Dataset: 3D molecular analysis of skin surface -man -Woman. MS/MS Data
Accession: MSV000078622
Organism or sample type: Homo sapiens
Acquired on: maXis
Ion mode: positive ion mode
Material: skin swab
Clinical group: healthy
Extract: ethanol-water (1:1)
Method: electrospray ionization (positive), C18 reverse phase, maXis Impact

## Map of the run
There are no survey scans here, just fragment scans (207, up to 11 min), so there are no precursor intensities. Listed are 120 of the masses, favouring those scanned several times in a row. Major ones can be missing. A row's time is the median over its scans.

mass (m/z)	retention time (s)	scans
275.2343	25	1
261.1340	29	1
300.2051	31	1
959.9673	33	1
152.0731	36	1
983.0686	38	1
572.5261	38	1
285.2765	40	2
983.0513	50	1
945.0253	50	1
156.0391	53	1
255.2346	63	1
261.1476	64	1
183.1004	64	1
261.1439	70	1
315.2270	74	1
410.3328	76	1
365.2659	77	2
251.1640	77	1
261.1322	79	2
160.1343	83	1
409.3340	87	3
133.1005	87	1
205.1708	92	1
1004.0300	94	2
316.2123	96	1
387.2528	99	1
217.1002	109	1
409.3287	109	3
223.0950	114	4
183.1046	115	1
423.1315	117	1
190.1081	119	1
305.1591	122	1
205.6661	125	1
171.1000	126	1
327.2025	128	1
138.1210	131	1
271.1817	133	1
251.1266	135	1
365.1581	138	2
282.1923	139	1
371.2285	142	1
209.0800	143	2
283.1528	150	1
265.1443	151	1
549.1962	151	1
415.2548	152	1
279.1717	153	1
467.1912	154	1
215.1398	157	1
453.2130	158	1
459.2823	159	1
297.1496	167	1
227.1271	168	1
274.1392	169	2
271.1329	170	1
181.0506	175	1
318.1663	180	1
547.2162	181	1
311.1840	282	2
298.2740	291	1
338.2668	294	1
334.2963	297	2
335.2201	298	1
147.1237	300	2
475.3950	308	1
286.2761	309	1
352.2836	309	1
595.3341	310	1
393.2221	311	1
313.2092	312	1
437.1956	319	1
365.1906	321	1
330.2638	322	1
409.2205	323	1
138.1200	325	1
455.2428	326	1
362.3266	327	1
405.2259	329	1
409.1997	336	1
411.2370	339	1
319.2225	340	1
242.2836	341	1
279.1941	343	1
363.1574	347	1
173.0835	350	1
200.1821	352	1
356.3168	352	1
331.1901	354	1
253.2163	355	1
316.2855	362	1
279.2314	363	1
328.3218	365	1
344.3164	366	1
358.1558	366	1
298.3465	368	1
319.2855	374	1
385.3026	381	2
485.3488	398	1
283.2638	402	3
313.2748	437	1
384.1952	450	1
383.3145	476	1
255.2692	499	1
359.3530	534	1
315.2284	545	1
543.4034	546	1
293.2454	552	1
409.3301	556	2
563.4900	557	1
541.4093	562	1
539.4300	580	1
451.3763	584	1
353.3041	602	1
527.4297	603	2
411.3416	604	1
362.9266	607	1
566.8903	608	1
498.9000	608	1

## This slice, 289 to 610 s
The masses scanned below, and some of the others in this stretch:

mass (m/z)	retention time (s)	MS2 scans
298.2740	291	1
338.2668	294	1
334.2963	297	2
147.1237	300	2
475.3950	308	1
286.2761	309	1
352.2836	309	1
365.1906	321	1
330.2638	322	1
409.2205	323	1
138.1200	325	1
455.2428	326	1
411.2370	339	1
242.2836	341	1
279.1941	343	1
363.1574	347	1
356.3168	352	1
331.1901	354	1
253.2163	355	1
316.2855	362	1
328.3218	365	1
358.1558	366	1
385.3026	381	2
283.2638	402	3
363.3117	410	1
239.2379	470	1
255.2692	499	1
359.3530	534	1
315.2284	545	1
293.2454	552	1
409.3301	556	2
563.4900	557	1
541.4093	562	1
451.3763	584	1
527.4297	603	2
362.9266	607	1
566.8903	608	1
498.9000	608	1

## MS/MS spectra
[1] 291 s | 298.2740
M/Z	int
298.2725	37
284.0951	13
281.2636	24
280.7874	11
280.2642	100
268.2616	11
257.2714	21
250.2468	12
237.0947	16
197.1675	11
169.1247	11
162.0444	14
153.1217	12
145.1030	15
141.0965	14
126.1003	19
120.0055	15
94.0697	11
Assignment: The ion is C18H36NO2+. Much of the strong signal is not assigned to this ion.

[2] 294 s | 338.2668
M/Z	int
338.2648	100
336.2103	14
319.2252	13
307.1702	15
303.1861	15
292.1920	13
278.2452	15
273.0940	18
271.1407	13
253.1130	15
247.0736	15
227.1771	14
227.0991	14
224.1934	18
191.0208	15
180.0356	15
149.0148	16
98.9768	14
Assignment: Best ion formula, uncertain: C18H37NNaO3+. Another ion of the same compound would help confirm this. Much of the strong signal is not assigned to this ion.

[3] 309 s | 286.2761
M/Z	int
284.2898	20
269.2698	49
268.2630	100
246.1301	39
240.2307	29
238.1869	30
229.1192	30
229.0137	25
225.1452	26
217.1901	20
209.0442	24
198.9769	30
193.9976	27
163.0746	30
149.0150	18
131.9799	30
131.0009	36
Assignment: Best ion formula, uncertain: C17H36NO2+. This scan alone may not settle the call. Much of the strong signal is not assigned to this ion.

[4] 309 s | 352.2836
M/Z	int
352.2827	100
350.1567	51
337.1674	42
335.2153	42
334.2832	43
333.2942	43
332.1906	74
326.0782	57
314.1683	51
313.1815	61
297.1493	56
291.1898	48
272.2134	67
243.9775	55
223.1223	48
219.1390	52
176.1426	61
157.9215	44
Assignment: Best ion formula, uncertain: C19H39NNaO3+. Another ion of the same compound would help confirm this. Much of the strong signal is not assigned to this ion.

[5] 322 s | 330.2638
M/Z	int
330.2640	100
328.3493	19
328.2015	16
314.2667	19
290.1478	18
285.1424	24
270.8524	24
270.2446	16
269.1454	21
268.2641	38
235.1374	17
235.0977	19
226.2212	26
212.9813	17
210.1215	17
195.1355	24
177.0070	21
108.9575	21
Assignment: Best ion formula, uncertain: C18H36NO4+.

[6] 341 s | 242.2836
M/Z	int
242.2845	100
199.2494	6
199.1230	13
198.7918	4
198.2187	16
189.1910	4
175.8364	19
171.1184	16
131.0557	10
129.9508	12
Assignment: Best ion formula, uncertain: C16H36N+.

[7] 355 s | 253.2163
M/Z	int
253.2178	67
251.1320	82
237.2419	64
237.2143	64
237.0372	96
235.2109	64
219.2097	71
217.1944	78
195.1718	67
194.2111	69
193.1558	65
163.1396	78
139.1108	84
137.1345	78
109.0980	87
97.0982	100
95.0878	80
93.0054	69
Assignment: Best ion formula, uncertain: C16H29O2+. This scan alone may not settle the call. Much of the strong signal is not assigned to this ion.

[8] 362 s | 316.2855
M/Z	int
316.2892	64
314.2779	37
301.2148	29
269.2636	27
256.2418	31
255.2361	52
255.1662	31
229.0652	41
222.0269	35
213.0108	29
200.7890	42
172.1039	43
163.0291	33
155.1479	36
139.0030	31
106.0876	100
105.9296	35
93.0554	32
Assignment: Best ion formula, uncertain: C18H38NO3+. This scan alone may not settle the call. Much of the strong signal is not assigned to this ion.

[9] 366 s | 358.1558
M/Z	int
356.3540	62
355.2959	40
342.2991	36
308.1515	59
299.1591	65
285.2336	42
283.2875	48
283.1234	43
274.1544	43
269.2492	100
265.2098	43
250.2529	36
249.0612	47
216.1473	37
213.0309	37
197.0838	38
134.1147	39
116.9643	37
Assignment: Best ion formula, uncertain: C19H21FN3O3+. Much of the strong signal is not assigned to this ion.

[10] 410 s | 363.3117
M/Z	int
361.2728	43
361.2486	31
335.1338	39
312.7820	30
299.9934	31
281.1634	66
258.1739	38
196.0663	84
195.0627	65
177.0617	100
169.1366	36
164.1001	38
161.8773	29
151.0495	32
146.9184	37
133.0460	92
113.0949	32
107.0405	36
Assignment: Best ion formula, uncertain: C20H43O5+. This scan alone may not settle the call. Much of the strong signal is not assigned to this ion.

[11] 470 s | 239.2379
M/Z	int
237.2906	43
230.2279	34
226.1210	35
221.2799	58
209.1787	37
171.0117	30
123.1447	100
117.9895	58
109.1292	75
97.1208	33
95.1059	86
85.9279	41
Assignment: Best ion formula, uncertain: C16H31O+. This scan alone may not settle the call. Much of the strong signal is not assigned to this ion.

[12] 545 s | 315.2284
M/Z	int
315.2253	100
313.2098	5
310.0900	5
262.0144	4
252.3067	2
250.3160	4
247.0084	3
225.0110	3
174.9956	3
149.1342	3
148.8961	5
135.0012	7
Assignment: Best ion formula, uncertain: C14H32N2NaO4+. Another ion of the same compound would help confirm this.

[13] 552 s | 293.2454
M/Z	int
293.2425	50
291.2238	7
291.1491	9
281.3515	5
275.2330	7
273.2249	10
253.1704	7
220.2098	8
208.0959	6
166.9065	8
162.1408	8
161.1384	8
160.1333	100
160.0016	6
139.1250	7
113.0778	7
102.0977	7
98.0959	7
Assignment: [M+H]+ of C14H32N2O4; best candidate, uncertain: Edetol, CC(O)CN(CCN(CC(C)O)CC(C)O)CC(C)O. Estimated probability 0.56.
Assigned peaks:
  293.2425 precursor
  275.2330 C14H31N2O3+ loss of H2O
  160.1333 C8H18NO2+
  98.0959 C6H12N+
Possible structures for C14H32N2O4 [M+H]+ (probability):
  Edetol, CC(O)CN(CCN(CC(C)O)CC(C)O)CC(C)O: 56%
  OCCCN(CCCO)CCN(CCCO)CCCO: 5%
  not listed: 39%

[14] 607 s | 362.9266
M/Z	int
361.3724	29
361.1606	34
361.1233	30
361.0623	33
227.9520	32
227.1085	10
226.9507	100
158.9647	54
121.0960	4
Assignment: Likely salt cluster ion. This scan alone may not settle the call. Estimated probability 0.74.

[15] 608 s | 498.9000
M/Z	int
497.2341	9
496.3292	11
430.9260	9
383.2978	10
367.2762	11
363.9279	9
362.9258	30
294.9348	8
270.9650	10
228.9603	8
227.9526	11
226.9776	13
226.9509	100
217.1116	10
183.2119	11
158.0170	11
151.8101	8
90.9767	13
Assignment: Likely salt cluster ion. Estimated probability 0.65.

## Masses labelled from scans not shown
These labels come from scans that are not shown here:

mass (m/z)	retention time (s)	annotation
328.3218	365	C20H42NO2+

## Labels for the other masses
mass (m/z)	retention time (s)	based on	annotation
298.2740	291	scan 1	probably C18H36NO2+ (the spectrum may be mixed)
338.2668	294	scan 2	tentatively C18H37NNaO3+ (the spectrum may be mixed)
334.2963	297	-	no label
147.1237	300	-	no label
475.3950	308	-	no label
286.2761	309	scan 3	tentatively C17H36NO2+ (the spectrum may be mixed)
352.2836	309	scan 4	tentatively C19H39NNaO3+ (the spectrum may be mixed)
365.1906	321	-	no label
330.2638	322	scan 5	tentatively C18H36NO4+
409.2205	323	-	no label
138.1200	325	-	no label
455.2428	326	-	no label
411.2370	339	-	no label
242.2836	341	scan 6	tentatively C16H36N+
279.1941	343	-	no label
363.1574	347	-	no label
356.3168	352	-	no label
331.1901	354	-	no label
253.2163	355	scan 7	tentatively C16H29O2+ (the spectrum may be mixed)
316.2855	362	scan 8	tentatively C18H38NO3+ (the spectrum may be mixed)
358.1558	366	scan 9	tentatively C19H21FN3O3+ (the spectrum may be mixed)
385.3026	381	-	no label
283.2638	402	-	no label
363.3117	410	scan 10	tentatively C20H43O5+ (the spectrum may be mixed)
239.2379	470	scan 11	tentatively C16H31O+ (the spectrum may be mixed)
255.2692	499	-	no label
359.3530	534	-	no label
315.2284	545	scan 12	tentatively C14H32N2NaO4+
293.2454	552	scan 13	tentatively Edetol, C14H32N2O4 [M+H]+, usually a lab contaminant
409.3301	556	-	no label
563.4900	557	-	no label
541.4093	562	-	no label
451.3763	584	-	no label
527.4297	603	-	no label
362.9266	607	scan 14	probably a salt cluster ion
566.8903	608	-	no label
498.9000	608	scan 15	probably a salt cluster ion